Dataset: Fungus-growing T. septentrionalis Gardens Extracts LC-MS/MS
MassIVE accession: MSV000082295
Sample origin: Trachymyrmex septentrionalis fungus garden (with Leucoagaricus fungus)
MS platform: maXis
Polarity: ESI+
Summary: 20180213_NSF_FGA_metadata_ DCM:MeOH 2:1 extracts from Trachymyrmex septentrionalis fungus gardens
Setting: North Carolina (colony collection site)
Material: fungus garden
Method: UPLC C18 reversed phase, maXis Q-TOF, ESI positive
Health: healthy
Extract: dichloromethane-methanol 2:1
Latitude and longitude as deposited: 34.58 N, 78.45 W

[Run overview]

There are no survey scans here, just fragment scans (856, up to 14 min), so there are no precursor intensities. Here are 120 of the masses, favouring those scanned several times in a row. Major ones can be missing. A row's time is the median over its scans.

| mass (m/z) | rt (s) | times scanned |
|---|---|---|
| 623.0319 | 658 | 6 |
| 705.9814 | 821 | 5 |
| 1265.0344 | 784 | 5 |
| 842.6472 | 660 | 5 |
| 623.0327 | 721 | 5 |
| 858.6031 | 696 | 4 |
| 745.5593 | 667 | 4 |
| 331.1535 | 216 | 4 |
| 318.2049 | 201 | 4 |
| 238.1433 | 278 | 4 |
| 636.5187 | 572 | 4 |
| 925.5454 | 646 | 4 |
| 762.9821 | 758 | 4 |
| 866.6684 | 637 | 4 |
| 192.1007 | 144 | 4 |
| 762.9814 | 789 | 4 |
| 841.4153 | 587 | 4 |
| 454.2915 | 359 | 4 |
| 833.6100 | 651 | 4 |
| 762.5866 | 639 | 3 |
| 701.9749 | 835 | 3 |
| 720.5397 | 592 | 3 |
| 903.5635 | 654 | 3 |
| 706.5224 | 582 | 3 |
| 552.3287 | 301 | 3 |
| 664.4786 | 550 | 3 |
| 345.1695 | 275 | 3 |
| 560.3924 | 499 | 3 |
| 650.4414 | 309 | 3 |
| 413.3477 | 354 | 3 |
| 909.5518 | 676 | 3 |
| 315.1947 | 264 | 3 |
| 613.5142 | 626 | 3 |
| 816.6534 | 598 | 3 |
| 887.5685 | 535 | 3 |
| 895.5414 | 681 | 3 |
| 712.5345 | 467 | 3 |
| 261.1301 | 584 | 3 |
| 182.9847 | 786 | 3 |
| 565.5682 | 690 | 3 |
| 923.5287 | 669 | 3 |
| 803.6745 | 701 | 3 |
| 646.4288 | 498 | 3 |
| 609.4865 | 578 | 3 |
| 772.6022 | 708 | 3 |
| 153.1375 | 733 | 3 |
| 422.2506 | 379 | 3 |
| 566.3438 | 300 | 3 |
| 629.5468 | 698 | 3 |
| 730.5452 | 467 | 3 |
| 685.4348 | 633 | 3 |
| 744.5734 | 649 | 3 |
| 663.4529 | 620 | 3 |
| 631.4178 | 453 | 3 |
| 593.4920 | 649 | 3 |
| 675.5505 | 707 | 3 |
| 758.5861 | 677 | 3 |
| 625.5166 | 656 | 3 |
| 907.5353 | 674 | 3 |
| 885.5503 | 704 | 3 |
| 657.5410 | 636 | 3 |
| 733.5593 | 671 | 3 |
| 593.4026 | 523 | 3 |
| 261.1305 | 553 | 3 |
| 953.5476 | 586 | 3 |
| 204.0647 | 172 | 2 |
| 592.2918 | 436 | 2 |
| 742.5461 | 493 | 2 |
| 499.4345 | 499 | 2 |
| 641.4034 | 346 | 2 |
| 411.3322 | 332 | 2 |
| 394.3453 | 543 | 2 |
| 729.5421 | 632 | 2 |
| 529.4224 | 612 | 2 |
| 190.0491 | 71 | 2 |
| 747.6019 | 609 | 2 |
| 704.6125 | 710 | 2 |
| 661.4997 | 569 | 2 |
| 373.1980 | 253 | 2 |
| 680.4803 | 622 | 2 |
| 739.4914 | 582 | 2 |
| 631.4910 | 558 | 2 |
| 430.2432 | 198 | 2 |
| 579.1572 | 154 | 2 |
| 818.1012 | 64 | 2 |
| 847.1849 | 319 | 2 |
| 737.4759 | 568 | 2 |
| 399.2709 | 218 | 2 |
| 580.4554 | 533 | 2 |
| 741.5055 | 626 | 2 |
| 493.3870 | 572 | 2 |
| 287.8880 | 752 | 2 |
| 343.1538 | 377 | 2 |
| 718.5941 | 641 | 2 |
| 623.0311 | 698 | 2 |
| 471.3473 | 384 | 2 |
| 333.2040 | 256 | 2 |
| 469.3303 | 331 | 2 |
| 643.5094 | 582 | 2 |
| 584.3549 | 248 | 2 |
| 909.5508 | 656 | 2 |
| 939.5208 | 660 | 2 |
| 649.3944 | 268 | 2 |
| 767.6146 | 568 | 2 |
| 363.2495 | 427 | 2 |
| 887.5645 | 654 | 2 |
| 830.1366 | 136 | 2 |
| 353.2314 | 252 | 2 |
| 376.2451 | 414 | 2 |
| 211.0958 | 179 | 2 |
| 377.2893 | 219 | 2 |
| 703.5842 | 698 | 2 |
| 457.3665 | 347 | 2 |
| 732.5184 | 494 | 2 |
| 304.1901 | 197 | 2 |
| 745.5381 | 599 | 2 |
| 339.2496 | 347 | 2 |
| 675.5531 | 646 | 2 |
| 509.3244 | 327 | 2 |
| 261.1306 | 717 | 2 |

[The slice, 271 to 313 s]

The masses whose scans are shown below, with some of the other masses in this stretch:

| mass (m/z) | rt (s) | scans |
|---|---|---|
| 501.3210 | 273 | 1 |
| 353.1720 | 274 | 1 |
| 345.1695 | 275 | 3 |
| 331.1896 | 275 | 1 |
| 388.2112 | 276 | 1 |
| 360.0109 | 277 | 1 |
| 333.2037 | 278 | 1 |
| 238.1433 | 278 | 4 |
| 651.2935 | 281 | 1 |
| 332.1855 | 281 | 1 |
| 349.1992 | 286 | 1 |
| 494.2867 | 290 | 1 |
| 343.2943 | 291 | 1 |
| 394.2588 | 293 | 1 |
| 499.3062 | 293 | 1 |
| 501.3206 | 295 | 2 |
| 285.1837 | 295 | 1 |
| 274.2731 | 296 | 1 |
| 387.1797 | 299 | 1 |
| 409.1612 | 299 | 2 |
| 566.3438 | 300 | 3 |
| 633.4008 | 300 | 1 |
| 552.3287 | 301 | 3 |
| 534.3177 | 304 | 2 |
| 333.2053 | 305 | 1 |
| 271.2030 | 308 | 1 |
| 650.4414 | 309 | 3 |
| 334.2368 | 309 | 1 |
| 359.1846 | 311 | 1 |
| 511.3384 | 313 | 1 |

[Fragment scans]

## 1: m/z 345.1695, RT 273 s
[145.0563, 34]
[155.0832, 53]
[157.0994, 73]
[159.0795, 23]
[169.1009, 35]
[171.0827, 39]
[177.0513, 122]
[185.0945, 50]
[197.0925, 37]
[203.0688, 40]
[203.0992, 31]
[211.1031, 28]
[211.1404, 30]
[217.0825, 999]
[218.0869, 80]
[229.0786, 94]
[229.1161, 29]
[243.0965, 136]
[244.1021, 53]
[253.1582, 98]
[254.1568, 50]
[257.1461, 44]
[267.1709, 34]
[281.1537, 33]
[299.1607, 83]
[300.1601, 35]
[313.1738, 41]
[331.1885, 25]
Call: The ion is C20H25O5+. A better scan would help confirm this. Much of the strong signal is not assigned to this ion.

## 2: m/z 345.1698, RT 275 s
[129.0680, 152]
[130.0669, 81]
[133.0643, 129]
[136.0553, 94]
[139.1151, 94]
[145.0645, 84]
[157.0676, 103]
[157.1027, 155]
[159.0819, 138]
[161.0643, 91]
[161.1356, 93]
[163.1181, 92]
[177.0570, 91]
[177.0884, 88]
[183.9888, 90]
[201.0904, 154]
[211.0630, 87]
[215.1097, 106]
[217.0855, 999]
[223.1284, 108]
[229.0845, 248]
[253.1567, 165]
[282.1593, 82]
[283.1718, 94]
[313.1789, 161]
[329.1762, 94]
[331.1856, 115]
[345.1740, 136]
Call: C20H25O5+; most likely C20H24O5 as [M+H]+. No structure assigned.
Peak assignments: 345.1740 C20H25O5+ precursor; 229.0845 C14H13O3+; 217.0855 C13H13O3+; 201.0904 C13H13O2+; 145.0645 C10H9O+; 133.0643 C9H9O+

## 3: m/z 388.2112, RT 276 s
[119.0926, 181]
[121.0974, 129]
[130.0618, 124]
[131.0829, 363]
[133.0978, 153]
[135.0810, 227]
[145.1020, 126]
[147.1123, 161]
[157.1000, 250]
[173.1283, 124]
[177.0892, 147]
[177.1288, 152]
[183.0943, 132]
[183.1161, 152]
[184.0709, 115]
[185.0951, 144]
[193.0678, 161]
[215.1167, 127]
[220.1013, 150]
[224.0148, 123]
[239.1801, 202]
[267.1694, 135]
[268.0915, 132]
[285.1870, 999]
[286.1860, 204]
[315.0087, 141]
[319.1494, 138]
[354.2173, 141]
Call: The ion is C22H30NO5+.

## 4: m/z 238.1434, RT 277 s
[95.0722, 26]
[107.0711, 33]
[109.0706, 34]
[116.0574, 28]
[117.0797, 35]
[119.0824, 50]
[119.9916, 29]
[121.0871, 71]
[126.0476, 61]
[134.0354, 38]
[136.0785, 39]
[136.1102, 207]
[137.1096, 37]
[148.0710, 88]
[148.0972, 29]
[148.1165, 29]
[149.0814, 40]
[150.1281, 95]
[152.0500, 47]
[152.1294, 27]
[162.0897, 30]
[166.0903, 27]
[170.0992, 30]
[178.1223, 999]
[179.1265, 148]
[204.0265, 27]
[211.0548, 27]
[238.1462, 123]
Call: C13H20NO3+; most likely C13H19NO3 as [M+H]+. No structure assigned. A better scan would help confirm this.
Peak assignments: 238.1462 C13H20NO3+ precursor; 178.1223 C11H16NO+ (C2H4O2 lost); 150.1281 C10H16N+ (C3H4O3 lost); 121.0871 C5H13O3+

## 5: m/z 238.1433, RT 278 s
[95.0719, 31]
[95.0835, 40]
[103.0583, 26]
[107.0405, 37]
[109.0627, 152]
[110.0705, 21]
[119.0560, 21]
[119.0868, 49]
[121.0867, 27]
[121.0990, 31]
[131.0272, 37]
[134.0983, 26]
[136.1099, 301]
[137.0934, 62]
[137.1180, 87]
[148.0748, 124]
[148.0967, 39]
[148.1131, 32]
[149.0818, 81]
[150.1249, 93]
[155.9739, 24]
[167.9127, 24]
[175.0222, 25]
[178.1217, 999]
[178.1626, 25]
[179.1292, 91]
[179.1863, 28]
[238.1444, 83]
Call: C13H20NO3+; most likely C13H19NO3 as [M+H]+. No structure assigned. A better scan would help confirm this.
Peak assignments: 238.1444 C13H20NO3+ precursor; 178.1217 C11H16NO+ (C2H4O2 lost); 148.0748 C9H10NO+ (C4H10O2 lost); 119.0868 C9H11+

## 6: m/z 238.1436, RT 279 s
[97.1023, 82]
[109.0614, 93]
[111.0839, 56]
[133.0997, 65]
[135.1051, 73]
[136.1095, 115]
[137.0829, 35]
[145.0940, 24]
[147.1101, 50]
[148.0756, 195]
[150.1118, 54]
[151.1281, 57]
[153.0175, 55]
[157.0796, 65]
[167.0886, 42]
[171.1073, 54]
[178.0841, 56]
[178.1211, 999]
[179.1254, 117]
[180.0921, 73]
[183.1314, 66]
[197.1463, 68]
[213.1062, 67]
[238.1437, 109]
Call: The ion is C13H20NO3+. A better scan would help confirm this.

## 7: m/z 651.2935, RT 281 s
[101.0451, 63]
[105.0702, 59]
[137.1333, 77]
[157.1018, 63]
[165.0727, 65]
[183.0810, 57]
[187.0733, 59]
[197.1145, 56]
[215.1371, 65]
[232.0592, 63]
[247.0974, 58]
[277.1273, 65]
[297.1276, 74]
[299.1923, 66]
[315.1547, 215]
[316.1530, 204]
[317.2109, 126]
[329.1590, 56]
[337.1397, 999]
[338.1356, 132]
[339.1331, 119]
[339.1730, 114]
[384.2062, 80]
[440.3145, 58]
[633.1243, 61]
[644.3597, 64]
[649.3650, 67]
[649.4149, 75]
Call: Tentative composition C38H44NaO8+. This ion alone may not settle the call.
Peak assignments: 339.1331 C22H20NaO2+; 337.1397 C19H22NaO4+; 316.1530 C15H24O7+•; 315.1547 C17H24NaO4+; 247.0974 C14H15O4+; 197.1145 C9H18NaO3+; 187.0733 C10H12NaO2+; 183.0810 C13H11O+; 157.1018 C12H13+; 137.1333 C10H17+; 105.0702 C8H9+

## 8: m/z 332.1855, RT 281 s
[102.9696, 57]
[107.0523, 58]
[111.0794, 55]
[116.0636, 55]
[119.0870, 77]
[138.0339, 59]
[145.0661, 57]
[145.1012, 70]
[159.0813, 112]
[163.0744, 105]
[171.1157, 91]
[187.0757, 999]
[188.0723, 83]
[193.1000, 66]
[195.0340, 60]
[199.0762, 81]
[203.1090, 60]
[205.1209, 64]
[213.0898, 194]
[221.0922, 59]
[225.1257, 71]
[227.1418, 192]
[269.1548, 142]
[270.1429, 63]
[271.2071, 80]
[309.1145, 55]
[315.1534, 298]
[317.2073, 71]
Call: Tentative composition C19H26NO4+.
Peak assignments: 269.1548 C18H21O2+ (CH5NO2 lost); 227.1418 C16H19O+; 213.0898 C14H13O2+; 205.1209 C13H17O2+; 199.0762 C13H11O2+; 188.0723 C11H10NO2+; 187.0757 C12H11O2+; 171.1157 C13H15+; 163.0744 C10H11O2+; 159.0813 C11H11O+; 145.1012 C11H13+; 145.0661 C10H9O+; 111.0794 C7H11O+

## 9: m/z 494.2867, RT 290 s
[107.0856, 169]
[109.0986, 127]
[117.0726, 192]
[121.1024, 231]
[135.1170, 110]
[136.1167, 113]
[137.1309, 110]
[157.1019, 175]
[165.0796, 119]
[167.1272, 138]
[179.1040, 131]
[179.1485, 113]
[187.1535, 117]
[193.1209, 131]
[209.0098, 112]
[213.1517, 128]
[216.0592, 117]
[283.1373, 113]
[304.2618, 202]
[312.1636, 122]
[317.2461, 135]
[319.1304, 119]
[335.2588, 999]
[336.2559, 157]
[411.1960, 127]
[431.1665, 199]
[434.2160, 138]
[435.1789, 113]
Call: Low-mass fragments fit 157.1019 C12H13+, 135.1170 C10H15+, 121.1024 C9H13+, 107.0856 C8H11+.

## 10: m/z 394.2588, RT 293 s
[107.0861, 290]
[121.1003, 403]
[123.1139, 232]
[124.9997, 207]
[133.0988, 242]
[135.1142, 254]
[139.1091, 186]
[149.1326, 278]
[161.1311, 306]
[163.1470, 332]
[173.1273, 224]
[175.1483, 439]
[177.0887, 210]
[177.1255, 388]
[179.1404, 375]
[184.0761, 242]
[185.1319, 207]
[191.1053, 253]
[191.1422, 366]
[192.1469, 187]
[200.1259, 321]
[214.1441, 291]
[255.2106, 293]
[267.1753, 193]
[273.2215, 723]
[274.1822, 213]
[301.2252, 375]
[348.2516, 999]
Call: C22H36NO5+; most likely C22H35NO5 as [M+H]+. No structure assigned.
Peak assignments: 348.2516 C21H34NO3+ (CH2O2 lost); 274.1822 C17H24NO2+; 273.2215 C19H29O+; 267.1753 C19H23O+; 255.2106 C19H27+; 214.1441 C11H20NO3+; 191.1422 C13H19O+; 191.1053 C12H15O2+; 185.1319 C14H17+; 184.0761 C12H10NO+; 175.1483 C13H19+; 163.1470 C12H19+; 149.1326 C11H17+; 121.1003 C9H13+; 107.0861 C8H11+

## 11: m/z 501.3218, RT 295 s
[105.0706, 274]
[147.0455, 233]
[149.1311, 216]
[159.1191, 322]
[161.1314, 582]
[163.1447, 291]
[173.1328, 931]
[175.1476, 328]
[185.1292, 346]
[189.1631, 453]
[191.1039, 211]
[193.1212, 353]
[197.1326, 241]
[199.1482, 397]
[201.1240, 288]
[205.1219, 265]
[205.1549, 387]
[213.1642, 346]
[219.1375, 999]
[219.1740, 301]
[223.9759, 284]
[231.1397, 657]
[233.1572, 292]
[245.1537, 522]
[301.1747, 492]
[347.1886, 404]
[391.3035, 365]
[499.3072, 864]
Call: Tentative composition C30H45O6+.
Peak assignments: 245.1537 C16H21O2+; 231.1397 C15H19O2+; 219.1740 C15H23O+; 219.1375 C14H19O2+; 213.1642 C16H21+; 205.1219 C13H17O2+; 199.1482 C15H19+; 197.1326 C15H17+; 193.1212 C12H17O2+; 189.1631 C14H21+; 175.1476 C13H19+; 173.1328 C13H17+; 161.1314 C12H17+; 105.0706 C8H9+

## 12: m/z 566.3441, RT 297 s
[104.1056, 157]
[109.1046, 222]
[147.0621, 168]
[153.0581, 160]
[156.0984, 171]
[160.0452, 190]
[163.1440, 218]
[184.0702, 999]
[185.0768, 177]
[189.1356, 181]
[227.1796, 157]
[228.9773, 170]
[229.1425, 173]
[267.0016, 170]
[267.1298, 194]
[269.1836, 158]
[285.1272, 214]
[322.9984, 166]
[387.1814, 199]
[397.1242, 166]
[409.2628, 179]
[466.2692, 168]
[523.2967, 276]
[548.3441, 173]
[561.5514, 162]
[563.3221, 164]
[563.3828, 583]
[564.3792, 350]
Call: The ion is C27H53NO9P+. A better scan would help confirm this.

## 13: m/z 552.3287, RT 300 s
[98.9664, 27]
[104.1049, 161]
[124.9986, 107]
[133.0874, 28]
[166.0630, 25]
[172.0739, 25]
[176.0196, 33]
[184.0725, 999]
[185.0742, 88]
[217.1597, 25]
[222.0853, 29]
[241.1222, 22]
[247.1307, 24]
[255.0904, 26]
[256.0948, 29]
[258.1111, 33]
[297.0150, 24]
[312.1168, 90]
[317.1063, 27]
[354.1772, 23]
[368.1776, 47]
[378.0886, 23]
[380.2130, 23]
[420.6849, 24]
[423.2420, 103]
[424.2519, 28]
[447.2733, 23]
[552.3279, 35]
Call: Tentative composition C26H51NO9P+.
Peak assignments: 552.3279 C26H51NO9P+ precursor; 184.0725 C5H15NO4P+

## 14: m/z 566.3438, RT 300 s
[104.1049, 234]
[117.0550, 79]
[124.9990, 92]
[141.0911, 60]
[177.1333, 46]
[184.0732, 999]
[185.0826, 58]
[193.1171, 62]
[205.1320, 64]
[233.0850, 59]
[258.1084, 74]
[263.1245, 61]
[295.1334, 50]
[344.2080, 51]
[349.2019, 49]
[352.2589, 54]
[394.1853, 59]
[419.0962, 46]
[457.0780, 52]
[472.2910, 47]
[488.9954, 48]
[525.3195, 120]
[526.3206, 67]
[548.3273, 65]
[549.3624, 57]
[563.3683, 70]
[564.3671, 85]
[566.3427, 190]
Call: The ion is C27H53NO9P+.
Peak assignments: 566.3427 C27H53NO9P+ precursor; 525.3195 C25H50O9P+ (C2H3N lost); 352.2589 C17H39NO4P+; 344.2080 C17H30NO6+; 295.1334 C19H19O3+; 258.1084 C8H21NO6P+; 184.0732 C5H15NO4P+; 141.0911 C8H13O2+; 124.9990 C2H6O4P+; 117.0550 C5H9O3+

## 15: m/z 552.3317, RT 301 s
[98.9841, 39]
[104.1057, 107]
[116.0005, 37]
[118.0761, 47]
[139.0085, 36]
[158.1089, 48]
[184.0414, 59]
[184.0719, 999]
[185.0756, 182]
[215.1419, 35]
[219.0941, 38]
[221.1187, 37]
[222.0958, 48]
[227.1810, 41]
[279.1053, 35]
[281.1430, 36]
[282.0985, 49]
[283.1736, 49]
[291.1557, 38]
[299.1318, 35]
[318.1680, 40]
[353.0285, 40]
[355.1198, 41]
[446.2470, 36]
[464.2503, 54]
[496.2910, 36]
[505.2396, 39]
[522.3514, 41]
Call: Tentative composition C26H51NO9P+. A better scan would help confirm this.
Peak assignments: 318.1680 C11H29NO7P+; 282.0985 C13H16NO6+; 227.1810 C17H23+; 222.0958 C8H16NO6+

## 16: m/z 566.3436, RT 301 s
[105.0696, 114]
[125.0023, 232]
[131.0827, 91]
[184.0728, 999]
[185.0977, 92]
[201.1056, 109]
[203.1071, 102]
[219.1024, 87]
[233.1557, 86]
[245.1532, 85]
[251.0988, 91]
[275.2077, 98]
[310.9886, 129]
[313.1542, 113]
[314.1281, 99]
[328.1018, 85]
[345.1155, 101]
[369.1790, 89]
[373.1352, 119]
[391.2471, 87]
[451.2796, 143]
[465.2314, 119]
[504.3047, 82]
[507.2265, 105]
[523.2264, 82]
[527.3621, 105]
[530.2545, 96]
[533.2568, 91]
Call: Tentative composition C27H53NO9P+.
Peak assignments: 451.2796 C22H44O7P+; 313.1542 C15H23NO6+•; 245.1532 C16H21O2+; 233.1557 C15H21O2+; 219.1024 C13H15O3+; 203.1071 C13H15O2+; 185.0977 C13H13O+; 184.0728 C5H15NO4P+; 105.0696 C8H9+

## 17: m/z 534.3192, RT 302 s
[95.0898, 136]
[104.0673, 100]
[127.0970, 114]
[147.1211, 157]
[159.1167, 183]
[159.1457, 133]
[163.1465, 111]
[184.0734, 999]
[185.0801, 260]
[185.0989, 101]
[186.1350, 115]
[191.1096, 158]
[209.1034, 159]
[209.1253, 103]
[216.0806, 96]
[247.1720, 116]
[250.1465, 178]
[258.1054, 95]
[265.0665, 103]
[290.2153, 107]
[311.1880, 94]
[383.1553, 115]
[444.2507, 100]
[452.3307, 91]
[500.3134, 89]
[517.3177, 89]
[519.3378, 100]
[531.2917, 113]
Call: Tentative composition C26H49NO8P+.
Peak assignments: 444.2507 C22H39NO6P+ (C4H10O2 lost); 311.1880 C17H27O5+; 216.0806 C16H10N+; 185.0801 C9H13O4+; 184.0734 C5H15NO4P+; 159.1167 C12H15+

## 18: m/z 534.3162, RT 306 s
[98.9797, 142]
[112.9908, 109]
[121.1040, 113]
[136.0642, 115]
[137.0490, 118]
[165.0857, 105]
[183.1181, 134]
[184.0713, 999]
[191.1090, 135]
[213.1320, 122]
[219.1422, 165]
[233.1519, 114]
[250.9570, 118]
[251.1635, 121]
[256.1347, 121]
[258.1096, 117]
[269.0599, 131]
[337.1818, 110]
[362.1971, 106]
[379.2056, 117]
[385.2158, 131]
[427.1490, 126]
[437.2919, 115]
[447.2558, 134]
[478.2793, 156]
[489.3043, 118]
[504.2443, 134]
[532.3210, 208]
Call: Tentative composition C26H49NO8P+.

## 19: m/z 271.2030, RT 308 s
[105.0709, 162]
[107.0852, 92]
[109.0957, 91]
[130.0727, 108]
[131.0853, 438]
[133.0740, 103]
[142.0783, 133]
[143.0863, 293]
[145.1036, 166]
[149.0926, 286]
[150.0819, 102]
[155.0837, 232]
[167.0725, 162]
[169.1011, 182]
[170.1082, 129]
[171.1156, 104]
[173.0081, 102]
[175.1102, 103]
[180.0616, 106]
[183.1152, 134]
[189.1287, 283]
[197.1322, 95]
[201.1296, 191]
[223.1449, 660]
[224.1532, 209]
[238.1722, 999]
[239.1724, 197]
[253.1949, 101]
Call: The ion is C19H27O+. May be an in-source fragment.

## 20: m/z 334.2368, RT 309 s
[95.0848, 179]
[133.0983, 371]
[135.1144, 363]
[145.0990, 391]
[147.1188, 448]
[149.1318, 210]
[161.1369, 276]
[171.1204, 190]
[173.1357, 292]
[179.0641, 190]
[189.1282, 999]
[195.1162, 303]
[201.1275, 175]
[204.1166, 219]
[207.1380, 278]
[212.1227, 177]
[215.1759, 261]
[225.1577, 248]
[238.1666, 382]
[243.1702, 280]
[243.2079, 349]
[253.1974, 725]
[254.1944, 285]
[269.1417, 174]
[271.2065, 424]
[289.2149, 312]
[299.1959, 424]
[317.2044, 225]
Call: C20H32NO3+; most likely C20H28O3 as [M+NH4]+. No structure assigned. Much of the strong signal is not assigned to this ion.

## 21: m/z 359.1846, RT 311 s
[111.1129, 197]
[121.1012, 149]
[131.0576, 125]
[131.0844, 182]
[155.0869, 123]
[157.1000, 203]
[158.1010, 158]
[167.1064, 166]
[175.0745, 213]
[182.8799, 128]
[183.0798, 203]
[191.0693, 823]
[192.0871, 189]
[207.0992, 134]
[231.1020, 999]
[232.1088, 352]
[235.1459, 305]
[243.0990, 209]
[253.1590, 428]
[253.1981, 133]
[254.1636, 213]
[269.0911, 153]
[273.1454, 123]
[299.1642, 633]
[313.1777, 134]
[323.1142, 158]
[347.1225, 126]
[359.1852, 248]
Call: C21H27O5+; most likely C21H26O5 as [M+H]+. No structure assigned.
Possible structures for C21H26O5 [M+H]+ (probability): COC(=O)C1(C)CCCC2(C)C1CCC13OC1C1=C(C)C(=O)OC1=CC23 0.11; COC(=O)C1(C)CCCC2(C)c3ccc(C(C)C(=O)O)cc3C(=O)CC12 (in silico) 0.08; none of these 0.81
Peak assignments: 359.1852 C21H27O5+ precursor; 313.1777 C20H25O3+ (CH2O2 lost); 299.1642 C19H23O3+ (C2H4O2 lost); 253.1590 C18H21O+; 232.1088 C14H16O3+•; 231.1020 C14H15O3+; 191.0693 C11H11O3+; 183.0798 C13H11O+; 175.0745 C11H11O2+; 167.1064 C10H15O2+; 155.0869 C12H11+; 131.0844 C10H11+; 121.1012 C9H13+

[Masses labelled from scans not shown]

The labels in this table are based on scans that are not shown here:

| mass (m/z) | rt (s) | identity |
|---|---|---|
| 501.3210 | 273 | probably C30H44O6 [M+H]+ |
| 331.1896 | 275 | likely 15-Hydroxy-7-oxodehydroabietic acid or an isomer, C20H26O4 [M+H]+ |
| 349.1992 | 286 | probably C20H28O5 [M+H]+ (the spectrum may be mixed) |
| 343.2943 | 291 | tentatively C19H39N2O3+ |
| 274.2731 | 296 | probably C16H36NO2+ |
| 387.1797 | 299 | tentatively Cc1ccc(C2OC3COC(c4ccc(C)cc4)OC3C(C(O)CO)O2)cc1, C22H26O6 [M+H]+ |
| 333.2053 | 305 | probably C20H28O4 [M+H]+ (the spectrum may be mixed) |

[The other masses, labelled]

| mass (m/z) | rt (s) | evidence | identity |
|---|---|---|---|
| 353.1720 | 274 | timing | probably [M+Na]+ of the molecule that gives 331.1896 (likely 15-Hydroxy-7-oxodehydroabietic acid or an isomer) |
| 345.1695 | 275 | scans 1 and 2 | probably C20H24O5 [M+H]+ |
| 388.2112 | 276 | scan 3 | probably C22H30NO5+ |
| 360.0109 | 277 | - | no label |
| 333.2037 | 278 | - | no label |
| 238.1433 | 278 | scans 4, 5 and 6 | probably C13H19NO3 [M+H]+ |
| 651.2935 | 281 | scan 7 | tentatively C38H44NaO8+ |
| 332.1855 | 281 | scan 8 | tentatively C19H26NO4+ |
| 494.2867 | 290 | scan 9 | no label |
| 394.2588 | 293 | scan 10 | probably C22H35NO5 [M+H]+ |
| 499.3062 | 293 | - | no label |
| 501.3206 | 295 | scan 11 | tentatively C30H45O6+ |
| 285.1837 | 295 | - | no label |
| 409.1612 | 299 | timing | probably [M+Na]+ of the molecule that gives 387.1797 (C22H26O6) |
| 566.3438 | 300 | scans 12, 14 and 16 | probably C27H53NO9P+ |
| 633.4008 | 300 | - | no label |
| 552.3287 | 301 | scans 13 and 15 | tentatively C26H51NO9P+ |
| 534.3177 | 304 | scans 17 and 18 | tentatively C26H49NO8P+ |
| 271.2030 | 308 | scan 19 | probably C19H27O+ |
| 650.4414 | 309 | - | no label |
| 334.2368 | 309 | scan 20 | probably C20H28O3 [M+NH4]+ (the spectrum may be mixed) |
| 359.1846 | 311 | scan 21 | probably C21H26O5 [M+H]+ |
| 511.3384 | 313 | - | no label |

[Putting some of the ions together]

- At 275 s, 2 masses probably come from one molecule, likely 15-Hydroxy-7-oxodehydroabietic acid or an isomer (C20H26O4): 331.1896 [M+H]+ and 353.1720 [M+Na]+.
- At 299 s, 2 masses probably come from one molecule, tentatively Cc1ccc(C2OC3COC(c4ccc(C)cc4)OC3C(C(O)CO)O2)cc1 (C22H26O6): 387.1797 [M+H]+ and 409.1612 [M+Na]+.